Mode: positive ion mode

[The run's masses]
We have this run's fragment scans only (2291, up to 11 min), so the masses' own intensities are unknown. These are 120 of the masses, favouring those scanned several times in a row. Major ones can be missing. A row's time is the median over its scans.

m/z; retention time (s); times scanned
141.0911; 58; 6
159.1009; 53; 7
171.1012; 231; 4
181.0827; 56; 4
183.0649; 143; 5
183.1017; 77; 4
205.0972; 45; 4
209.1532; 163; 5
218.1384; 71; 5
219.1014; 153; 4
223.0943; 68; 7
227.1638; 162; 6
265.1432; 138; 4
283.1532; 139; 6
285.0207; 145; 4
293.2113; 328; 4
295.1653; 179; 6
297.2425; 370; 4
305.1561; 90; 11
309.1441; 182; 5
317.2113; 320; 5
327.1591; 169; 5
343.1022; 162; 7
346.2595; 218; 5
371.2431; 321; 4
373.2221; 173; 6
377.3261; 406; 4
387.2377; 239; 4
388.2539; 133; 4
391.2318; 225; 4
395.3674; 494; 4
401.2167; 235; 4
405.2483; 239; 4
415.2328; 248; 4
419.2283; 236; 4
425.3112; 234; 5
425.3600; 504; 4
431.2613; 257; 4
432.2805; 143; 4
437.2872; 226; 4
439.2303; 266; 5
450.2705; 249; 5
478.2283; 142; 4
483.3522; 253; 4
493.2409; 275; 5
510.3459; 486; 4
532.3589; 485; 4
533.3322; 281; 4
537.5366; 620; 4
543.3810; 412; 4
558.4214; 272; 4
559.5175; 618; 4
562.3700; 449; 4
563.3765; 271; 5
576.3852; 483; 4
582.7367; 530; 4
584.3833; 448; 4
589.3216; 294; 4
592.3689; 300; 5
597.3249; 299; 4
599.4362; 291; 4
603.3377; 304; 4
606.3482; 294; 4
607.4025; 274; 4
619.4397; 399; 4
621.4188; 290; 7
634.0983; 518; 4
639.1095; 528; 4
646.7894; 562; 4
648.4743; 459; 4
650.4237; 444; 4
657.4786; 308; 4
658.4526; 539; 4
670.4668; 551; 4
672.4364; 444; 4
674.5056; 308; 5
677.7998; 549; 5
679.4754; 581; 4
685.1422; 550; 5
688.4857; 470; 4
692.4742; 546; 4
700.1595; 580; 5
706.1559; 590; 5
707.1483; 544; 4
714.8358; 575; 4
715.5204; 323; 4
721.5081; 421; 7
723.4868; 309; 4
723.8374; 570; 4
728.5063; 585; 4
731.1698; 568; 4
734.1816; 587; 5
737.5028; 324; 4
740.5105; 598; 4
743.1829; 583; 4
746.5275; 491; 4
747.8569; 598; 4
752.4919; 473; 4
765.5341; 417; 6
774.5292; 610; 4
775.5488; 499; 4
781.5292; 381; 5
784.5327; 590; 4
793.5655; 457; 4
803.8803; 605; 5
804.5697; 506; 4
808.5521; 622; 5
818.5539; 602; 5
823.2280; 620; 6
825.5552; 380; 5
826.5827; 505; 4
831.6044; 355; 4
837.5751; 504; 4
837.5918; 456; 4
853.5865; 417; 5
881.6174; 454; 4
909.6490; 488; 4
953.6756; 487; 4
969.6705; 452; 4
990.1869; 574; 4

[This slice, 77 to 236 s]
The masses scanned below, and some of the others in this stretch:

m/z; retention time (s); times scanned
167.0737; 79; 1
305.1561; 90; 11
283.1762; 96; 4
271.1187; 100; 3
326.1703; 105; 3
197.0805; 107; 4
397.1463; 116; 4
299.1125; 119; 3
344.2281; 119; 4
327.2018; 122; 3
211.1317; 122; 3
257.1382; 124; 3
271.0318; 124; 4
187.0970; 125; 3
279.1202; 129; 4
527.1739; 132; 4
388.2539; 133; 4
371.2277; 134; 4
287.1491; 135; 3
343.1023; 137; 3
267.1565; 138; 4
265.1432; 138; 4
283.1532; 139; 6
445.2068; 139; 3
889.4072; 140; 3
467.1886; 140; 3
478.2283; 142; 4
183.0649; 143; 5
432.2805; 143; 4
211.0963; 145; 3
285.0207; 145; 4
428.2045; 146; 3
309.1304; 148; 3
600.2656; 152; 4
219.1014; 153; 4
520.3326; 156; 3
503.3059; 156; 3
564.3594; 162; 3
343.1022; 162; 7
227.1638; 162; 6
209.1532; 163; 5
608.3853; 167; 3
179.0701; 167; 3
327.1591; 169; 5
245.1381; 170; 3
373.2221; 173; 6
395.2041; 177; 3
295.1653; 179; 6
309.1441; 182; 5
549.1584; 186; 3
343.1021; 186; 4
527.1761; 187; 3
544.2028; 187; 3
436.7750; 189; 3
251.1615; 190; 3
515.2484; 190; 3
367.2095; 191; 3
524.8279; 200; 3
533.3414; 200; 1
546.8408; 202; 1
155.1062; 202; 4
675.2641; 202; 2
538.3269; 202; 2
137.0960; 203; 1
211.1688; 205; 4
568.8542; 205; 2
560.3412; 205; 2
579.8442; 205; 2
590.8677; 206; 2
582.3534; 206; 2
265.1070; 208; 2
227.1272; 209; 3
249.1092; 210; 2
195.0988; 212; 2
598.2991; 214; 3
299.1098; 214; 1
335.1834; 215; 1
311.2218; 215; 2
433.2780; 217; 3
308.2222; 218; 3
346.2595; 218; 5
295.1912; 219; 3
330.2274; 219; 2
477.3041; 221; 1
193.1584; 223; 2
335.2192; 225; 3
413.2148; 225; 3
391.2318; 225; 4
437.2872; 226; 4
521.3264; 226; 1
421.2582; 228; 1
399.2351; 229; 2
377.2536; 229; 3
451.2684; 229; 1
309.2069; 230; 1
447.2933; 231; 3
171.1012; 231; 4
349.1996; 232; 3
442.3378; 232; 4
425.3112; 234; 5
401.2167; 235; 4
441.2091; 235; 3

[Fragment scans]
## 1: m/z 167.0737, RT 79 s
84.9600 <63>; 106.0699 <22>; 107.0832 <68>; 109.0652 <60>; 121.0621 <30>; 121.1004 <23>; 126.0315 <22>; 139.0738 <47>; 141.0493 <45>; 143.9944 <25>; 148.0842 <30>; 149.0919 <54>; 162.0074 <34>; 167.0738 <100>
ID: Best ion formula, uncertain: C6H15O3S+. This spectrum alone may not be enough to confirm it. Much of the strong signal is not assigned to this ion.

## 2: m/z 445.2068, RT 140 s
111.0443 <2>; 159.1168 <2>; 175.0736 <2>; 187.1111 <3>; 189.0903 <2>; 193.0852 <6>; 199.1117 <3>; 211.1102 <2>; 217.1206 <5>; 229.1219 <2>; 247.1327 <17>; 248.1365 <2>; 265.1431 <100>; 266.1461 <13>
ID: [M+H]+ of C21H32O10; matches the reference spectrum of CC(C=CC1(O)C2(C)COC1(C)CC(OC1OC(CO)C(O)C(O)C1O)C2)=CC(=O)O. Regioisomers cannot be ruled out by MS2. (Lipids and lipid-like molecules > Prenol lipids).
Fragment ions: 111.0443 C6H7O2+; 187.1111 C13H15O+; 193.0852 C11H13O3+; 199.1117 C14H15O+; 229.1219 C15H17O2+; 247.1327 C15H19O3+ (loss of C6H14O7); 265.1431 C15H21O4+ (loss of C6H12O6)

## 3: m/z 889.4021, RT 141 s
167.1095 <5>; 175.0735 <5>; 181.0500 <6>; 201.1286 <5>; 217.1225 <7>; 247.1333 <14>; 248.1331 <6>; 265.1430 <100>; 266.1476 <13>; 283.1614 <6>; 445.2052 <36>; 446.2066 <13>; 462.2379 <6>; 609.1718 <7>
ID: Appears at about the same time as scan 2, and together they fit one molecule, C21H32O10, as [M+H]+ there and [2M+H]+ here. Going by this scan only: [2M+H]+ of C21H32O10; a weak lead is dihydrophaseic acid 4-O-glucoside, CC(C=CC1(O)C2(C)COC1(C)CC(OC1OC(CO)C(O)C(O)C1O)C2)=CC(=O)O or something close to it. Another ion of the same compound would help confirm this.
Fragment ions: 181.0500 C9H9O4+; 217.1225 C14H17O2+; 247.1333 C15H19O3+; 265.1430 C15H21O4+; 445.2052 C21H33O10+

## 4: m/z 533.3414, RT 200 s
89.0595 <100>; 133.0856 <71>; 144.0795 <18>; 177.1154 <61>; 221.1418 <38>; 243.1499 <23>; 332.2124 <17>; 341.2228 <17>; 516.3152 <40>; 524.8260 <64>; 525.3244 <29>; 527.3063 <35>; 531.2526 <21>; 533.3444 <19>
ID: Neutral losses: NH3 to 516.3152. Small ions: 133.0856 C6H13O3+, 89.0595 C4H9O2+. Possible markers: 133.0856 (polyethylene glycol unit), 89.0595 (polyethylene glycol unit).

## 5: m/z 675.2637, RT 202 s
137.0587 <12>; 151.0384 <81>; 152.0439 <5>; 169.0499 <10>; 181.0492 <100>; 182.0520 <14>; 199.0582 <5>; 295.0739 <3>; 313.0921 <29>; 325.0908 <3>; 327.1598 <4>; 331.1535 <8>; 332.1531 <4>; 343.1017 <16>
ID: [M+H]+ of C34H42O14; a weak lead is COc1cc(CC(CO)C(CO)Cc2ccc(OC3OC(COC(=O)c4ccc(O)c(OC)c4)C(O)C(O)C3O)c(OC)c2)ccc1O or something close to it. Class: Lignan glycosides.
Fragment ions: 137.0587 C8H9O2+; 151.0384 C8H7O3+; 169.0499 C8H9O4+; 181.0492 C9H9O4+; 313.0921 C14H17O8+; 331.1535 C19H23O5+; 343.1017 C15H19O9+

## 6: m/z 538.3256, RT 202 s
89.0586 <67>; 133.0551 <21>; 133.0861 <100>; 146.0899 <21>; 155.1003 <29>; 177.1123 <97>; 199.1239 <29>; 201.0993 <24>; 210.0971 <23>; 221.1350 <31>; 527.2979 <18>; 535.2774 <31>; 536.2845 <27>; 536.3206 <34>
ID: Small ions: 133.0861 C6H13O3+. Possible markers: 133.0861 (polyethylene glycol unit).

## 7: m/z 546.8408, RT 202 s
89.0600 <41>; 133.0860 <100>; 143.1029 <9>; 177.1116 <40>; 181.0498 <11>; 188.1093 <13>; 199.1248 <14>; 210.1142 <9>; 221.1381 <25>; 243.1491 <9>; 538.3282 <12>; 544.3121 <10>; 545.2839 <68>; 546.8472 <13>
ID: Small ions: 133.0860 C6H13O3+, 89.0600 C4H9O2+. Possible markers: 133.0860 (polyethylene glycol unit), 89.0600 (polyethylene glycol unit).

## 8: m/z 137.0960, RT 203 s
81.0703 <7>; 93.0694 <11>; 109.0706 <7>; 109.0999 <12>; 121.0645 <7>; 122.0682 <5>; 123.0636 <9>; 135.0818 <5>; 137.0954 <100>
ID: Best ion formula, uncertain: C9H13O+.
Ranked candidates for C9H12O [M+H]+: 6a-methyl-1,4,5,6-tetrahydropentalen-2-one, CC12CCCC1=CC(=O)C2: 0.09; 7-methylidenebicyclo[3.2.0]heptane-1-carbaldehyde, C=C1CC2CCCC12C=O: 0.05; 4-ethenyl-2-methyl-2-prop-1-ynyloxetane, C=CC1CC(C)(C#CC)O1: 0.03; something else: 0.83
Fragment ions: 81.0703 C6H9+ (loss of C3H4O); 93.0694 C7H9+ (loss of C2H4O); 109.0999 C8H13+ (loss of CO); 121.0645 C8H9O+ (loss of CH4); 137.0954 precursor

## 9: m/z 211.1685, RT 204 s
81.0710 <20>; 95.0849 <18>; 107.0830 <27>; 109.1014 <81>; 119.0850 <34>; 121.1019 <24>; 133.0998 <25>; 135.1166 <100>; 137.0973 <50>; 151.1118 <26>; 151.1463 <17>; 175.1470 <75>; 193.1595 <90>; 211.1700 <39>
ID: Composition C13H23O2+; not identified further. This scan alone may not settle the call.

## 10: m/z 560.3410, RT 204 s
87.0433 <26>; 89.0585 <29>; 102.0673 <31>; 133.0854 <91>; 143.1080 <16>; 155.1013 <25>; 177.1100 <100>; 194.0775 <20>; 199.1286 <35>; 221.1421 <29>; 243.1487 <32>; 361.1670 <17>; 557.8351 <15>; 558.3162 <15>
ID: Best ion formula, uncertain: C28H50NO10+. This scan alone may not settle the call.

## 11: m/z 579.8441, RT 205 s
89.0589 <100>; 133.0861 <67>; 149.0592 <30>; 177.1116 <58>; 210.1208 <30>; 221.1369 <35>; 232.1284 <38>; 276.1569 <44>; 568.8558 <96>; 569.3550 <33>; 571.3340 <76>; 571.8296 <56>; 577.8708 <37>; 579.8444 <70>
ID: Small ions: 133.0861 C6H13O3+, 89.0589 C4H9O2+. Possible markers: 133.0861 (polyethylene glycol unit), 89.0589 (polyethylene glycol unit).

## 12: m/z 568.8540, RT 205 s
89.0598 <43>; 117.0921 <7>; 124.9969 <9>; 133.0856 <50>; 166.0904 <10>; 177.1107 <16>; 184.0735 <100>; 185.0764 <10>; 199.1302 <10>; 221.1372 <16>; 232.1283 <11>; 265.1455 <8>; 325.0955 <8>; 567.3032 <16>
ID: Small ions: 133.0856 C6H13O3+, 89.0598 C4H9O2+. Possible markers: 133.0856 (polyethylene glycol unit), 89.0598 (polyethylene glycol unit).

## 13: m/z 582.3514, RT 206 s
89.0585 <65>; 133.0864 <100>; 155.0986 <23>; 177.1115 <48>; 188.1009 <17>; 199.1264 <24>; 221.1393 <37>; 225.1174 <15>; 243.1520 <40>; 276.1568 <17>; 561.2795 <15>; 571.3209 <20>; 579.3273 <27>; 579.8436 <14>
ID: Best ion formula, uncertain: C27H52NO12+. This scan alone may not settle the call.

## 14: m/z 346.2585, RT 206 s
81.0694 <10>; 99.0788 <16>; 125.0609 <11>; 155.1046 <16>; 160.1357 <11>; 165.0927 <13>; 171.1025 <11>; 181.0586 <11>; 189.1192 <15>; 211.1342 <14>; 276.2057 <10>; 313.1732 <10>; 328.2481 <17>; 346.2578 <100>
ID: Best ion formula, uncertain: C18H36NO5+.

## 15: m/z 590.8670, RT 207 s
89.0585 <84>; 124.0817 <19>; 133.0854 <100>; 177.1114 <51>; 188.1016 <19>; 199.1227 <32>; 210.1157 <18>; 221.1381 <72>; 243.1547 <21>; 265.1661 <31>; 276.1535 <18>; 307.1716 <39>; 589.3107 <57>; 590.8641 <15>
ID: Small ions: 133.0854 C6H13O3+. Possible markers: 133.0854 (polyethylene glycol unit).

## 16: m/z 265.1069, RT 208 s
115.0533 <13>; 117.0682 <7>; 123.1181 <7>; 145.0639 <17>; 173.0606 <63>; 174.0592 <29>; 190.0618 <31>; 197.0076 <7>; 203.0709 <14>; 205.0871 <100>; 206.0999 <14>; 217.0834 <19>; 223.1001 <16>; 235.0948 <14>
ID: Composition C14H17O5+; not identified further. This scan alone may not settle the call.

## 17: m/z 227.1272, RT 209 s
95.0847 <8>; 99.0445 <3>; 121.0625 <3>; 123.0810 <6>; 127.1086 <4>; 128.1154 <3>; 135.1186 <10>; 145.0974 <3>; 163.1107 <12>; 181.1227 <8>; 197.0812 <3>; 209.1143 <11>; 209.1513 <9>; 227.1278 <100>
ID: Best ion formula, uncertain: C12H19O4+.

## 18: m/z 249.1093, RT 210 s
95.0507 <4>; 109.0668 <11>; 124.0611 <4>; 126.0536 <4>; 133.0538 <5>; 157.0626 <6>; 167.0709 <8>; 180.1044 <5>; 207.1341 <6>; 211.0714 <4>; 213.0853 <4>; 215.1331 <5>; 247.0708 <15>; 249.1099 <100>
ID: Best ion formula, uncertain: C12H18NaO4+. This scan alone may not settle the call.

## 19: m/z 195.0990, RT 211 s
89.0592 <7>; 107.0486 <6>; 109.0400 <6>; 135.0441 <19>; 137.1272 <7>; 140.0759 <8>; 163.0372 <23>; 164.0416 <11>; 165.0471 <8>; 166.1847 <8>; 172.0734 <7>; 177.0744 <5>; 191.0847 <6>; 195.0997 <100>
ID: Best ion formula, uncertain: C9H16NaO3+. This scan alone may not settle the call.

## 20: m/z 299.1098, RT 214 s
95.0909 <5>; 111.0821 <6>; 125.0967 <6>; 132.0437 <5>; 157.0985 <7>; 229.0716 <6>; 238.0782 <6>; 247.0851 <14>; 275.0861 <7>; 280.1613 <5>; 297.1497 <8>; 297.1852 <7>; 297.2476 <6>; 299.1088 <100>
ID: Best ion formula, uncertain: C12H20NaO7+. This scan alone may not settle the call.

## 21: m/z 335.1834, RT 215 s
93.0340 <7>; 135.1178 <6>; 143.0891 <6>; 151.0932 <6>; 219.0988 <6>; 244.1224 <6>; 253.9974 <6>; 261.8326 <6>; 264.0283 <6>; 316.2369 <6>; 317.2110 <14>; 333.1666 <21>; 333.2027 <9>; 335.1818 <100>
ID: Best ion formula, uncertain: C17H28NaO5+. This scan alone may not settle the call.

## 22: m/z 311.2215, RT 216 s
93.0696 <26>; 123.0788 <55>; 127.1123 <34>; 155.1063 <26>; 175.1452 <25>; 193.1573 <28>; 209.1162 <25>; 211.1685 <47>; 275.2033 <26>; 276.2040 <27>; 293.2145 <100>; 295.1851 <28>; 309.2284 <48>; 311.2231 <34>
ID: Likely formula C18H30O4 ([M+H]+, ion C18H31O4+).

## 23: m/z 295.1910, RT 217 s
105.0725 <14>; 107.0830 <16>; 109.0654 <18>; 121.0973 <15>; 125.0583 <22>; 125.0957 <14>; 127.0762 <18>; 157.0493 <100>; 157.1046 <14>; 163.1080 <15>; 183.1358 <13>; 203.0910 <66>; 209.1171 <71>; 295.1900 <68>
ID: Composition C17H27O4+; not identified further. This scan alone may not settle the call.

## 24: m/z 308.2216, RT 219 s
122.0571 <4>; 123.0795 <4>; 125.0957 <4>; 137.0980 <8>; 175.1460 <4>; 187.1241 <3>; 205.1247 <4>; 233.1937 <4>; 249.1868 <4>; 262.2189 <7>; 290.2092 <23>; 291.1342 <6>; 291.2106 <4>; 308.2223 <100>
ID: Likely formula C18H29NO3 ([M+H]+, ion C18H30NO3+).

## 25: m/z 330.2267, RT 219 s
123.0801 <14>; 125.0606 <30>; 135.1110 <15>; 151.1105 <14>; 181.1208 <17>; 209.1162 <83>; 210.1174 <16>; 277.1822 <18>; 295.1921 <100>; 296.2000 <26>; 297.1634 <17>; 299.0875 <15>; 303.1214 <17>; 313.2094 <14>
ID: Best ion formula, uncertain: C17H32NO5+. This scan alone may not settle the call.

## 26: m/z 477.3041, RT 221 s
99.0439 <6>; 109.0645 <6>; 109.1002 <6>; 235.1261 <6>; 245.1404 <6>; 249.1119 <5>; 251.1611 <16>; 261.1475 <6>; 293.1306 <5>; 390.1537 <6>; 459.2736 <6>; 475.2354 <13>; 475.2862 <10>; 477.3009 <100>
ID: Small ions: 109.1002 C8H13+, 109.0645 C7H9O+, 99.0439 C5H7O2+.

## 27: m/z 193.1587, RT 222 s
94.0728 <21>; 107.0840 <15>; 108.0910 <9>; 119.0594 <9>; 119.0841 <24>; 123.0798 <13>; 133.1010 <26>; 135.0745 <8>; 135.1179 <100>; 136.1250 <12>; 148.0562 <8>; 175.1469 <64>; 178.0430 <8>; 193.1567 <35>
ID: Composition C13H21O+; not identified further. This scan alone may not settle the call.

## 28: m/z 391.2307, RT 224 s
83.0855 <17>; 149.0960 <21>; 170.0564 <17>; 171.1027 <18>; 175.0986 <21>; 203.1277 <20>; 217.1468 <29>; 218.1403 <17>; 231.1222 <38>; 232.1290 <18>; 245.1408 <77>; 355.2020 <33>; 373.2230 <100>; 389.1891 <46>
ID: Best ion formula, uncertain: C20H33F2O5+. This scan alone may not settle the call.

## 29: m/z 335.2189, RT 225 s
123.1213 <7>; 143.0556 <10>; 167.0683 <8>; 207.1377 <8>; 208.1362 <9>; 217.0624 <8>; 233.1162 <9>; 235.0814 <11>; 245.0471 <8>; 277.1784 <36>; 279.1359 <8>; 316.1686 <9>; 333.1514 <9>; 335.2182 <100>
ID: Best ion formula, uncertain: C18H32NaO4+. This scan alone may not settle the call.

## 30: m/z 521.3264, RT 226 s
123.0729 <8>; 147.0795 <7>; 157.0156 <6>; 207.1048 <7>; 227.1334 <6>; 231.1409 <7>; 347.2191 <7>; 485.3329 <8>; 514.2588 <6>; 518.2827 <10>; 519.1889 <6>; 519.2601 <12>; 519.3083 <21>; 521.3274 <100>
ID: No annotation.

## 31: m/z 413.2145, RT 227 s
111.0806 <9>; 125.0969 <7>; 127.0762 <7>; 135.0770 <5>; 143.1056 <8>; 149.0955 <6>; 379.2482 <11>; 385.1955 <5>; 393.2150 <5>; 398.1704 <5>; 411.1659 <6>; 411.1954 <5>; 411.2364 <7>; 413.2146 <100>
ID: Best ion formula, uncertain: C19H34NaO8+. Another ion of the same compound would help confirm this.

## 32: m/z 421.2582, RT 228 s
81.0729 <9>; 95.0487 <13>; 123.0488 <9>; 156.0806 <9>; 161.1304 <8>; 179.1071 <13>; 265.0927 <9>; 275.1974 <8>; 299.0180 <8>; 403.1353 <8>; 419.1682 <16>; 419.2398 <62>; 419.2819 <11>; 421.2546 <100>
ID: Best ion formula, uncertain: C22H38NaO6+. This scan alone may not settle the call.

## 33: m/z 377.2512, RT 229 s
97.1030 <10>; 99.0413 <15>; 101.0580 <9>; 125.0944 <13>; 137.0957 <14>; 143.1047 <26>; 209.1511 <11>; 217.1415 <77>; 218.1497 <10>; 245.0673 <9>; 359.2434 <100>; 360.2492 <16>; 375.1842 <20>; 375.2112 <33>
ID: Best ion formula, uncertain: C19H37O7+. This scan alone may not settle the call.

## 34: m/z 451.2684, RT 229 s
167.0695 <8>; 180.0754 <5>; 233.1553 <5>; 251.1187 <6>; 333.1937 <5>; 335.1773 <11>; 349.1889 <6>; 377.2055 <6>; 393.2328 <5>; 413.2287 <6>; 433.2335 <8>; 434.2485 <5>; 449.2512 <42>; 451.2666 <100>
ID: Best ion formula, uncertain: C23H40NaO7+. This scan alone may not settle the call.

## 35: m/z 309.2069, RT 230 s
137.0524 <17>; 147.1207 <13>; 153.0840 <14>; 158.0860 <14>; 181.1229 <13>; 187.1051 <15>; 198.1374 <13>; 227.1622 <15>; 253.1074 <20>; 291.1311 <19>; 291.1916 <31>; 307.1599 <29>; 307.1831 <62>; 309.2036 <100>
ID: Composition C18H29O4+; not identified further. This scan alone may not settle the call. Much of the strong signal is not assigned to this ion.

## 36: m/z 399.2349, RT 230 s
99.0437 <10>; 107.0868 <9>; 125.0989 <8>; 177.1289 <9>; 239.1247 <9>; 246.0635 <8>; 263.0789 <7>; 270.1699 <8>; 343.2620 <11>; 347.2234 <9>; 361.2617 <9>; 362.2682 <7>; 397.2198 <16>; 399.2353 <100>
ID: Best ion formula, uncertain: C19H36NaO7+. Another ion of the same compound would help confirm this.

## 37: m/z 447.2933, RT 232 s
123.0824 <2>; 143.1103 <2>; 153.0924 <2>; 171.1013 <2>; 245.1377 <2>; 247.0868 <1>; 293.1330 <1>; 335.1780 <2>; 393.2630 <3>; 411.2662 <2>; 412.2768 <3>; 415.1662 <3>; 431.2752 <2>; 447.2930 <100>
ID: Best ion formula, uncertain: C21H44NaO8+. Another ion of the same compound would help confirm this.

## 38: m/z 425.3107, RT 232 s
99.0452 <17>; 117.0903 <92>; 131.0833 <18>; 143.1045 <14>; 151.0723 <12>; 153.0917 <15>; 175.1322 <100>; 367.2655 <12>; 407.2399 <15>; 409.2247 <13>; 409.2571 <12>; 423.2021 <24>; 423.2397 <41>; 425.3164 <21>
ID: [M+H]+ of C21H44O8, probably PPG (7), CC(O)COC(C)COC(C)COC(C)COC(C)COC(C)COC(C)CO.

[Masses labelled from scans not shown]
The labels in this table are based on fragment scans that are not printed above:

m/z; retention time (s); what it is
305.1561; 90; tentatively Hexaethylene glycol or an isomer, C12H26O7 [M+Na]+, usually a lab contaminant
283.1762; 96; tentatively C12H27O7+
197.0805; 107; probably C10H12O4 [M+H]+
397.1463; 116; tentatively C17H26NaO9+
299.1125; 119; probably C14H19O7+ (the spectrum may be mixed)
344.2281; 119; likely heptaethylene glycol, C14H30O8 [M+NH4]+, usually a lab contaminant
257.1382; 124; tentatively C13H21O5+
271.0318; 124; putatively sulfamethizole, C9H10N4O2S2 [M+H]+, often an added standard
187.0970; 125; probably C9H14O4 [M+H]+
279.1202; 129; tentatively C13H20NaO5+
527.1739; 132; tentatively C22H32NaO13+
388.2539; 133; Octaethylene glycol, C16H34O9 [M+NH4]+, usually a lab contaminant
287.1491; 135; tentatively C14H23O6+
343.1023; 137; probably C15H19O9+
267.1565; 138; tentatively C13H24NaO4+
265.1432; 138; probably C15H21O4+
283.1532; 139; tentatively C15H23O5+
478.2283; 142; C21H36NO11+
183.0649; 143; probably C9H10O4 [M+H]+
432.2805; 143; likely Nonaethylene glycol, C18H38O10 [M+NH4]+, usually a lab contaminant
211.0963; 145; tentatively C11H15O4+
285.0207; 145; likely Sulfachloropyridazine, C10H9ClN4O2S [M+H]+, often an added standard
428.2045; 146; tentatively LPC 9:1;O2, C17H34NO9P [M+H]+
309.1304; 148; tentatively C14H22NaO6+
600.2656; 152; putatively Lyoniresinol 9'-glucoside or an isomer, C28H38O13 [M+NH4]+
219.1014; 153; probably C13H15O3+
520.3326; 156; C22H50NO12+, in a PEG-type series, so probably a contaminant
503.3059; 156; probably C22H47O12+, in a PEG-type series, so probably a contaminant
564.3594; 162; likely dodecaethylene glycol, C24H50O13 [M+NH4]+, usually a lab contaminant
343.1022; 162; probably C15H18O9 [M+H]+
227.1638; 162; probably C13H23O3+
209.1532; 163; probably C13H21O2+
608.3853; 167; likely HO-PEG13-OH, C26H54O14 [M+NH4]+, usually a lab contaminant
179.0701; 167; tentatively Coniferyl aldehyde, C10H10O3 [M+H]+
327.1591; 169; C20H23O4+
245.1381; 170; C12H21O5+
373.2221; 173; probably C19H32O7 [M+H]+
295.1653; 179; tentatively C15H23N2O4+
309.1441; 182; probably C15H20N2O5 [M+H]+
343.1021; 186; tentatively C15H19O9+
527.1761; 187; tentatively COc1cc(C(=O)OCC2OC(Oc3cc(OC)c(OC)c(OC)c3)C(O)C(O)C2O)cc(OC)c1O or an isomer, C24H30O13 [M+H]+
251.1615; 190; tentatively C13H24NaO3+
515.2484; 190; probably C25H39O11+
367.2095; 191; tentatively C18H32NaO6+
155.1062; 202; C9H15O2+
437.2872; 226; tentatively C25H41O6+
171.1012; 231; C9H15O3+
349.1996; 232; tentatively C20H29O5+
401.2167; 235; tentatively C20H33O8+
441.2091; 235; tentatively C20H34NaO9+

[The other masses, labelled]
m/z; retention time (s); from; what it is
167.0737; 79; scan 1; tentatively C6H15O3S+ (the spectrum may be mixed)
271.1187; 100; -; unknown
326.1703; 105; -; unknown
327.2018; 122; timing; probably [M+H]+ of the molecule that gives 344.2281 (likely heptaethylene glycol), usually a lab contaminant
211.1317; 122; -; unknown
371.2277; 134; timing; probably [M+H]+ of the molecule that gives 388.2539 (Octaethylene glycol), usually a lab contaminant
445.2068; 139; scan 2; putatively CC(C=CC1(O)C2(C)COC1(C)CC(OC1OC(CO)C(O)C(O)C1O)C2)=CC(=O)O or an isomer, C21H32O10 [M+H]+
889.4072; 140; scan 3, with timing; tentatively dihydrophaseic acid 4-O-glucoside or an isomer, C21H32O10 [2M+H]+, though it may just be [2M+H]+ of the molecule that gives 445.2068 (C21H32O10)
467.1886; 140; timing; probably [M+Na]+ of the molecule that gives 445.2068 (C21H32O10)
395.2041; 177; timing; probably [M+Na]+ of the molecule that gives 373.2221 (C19H32O7)
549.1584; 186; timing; probably [M+Na]+ of the molecule that gives 527.1761 (C24H30O13)
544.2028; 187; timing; probably [M+NH4]+ of the molecule that gives 527.1761 (C24H30O13)
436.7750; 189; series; probably an ethoxylated polymer, in a series 44.026 Da apart in neutral mass
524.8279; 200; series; probably an ethoxylated polymer, in a series 44.026 Da apart in neutral mass
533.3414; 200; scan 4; unknown
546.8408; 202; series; probably an ethoxylated polymer, in a series 44.026 Da apart in neutral mass
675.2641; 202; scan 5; tentatively COc1cc(CC(CO)C(CO)Cc2ccc(OC3OC(COC(=O)c4ccc(O)c(OC)c4)C(O)C(O)C3O)c(OC)c2)ccc1O or an isomer, C34H42O14 [M+H]+
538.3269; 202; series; probably an ethoxylated polymer, in a series 44.026 Da apart in neutral mass
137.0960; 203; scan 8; tentatively C9H13O+
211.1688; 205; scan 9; probably C13H23O2+
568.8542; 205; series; probably an ethoxylated polymer, in a series 44.026 Da apart in neutral mass
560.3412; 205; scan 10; tentatively C28H50NO10+, in a PEG-type series, so probably a contaminant
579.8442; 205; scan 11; unknown
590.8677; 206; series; probably an ethoxylated polymer, in a series 44.026 Da apart in neutral mass
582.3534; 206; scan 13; tentatively C27H52NO12+, in a PEG-type series, so probably a contaminant
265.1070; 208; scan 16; probably C14H17O5+
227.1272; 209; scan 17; tentatively C12H19O4+
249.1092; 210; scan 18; tentatively C12H18NaO4+
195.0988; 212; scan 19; tentatively C9H16NaO3+
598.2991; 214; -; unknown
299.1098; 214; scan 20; tentatively C12H20NaO7+
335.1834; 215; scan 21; tentatively C17H28NaO5+
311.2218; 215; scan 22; probably C18H30O4 [M+H]+
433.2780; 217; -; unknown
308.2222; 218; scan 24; probably C18H29NO3 [M+H]+
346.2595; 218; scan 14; tentatively C18H36NO5+
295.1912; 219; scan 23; probably C17H27O4+
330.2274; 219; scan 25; tentatively C17H32NO5+
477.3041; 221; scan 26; unknown
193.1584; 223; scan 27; probably C13H21O+
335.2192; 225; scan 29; tentatively C18H32NaO4+
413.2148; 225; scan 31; tentatively C19H34NaO8+
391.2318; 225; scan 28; tentatively C20H33F2O5+
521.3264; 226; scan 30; unknown
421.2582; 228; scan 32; tentatively C22H38NaO6+
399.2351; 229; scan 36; tentatively C19H36NaO7+
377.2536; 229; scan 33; tentatively C19H37O7+
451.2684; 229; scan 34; tentatively C23H40NaO7+
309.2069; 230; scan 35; probably C18H29O4+ (the spectrum may be mixed)
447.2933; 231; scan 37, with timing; probably [M+Na]+ of the molecule that gives 425.3112 (likely PPG (7)), usually a lab contaminant
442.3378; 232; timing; probably [M+NH4]+ of the molecule that gives 425.3112 (likely PPG (7)), usually a lab contaminant
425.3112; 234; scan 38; likely PPG (7), C21H44O8 [M+H]+, usually a lab contaminant

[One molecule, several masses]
- At 119 s, 2 masses probably come from one molecule, likely heptaethylene glycol (C14H30O8), usually a lab contaminant: 344.2281 [M+NH4]+ and 327.2018 [M+H]+.
- At 133 s, 2 masses probably come from one molecule, Octaethylene glycol (C16H34O9), usually a lab contaminant: 388.2539 [M+NH4]+ and 371.2277 [M+H]+.
- At 139 s, 2 masses probably come from one molecule, putatively CC(C=CC1(O)C2(C)COC1(C)CC(OC1OC(CO)C(O)C(O)C1O)C2)=CC(=O)O or an isomer (C21H32O10): 445.2068 [M+H]+ and 467.1886 [M+Na]+.
- At 173 s, 2 masses probably come from one molecule, C19H32O7: 373.2221 [M+H]+ and 395.2041 [M+Na]+.
- At 187 s, 3 masses probably come from one molecule, tentatively COc1cc(C(=O)OCC2OC(Oc3cc(OC)c(OC)c(OC)c3)C(O)C(O)C2O)cc(OC)c1O or an isomer (C24H30O13): 527.1761 [M+H]+, 549.1584 [M+Na]+ and 544.2028 [M+NH4]+.
- At 234 s, 3 masses probably come from one molecule, likely PPG (7) (C21H44O8), usually a lab contaminant: 425.3112 [M+H]+, 447.2933 [M+Na]+ and 442.3378 [M+NH4]+.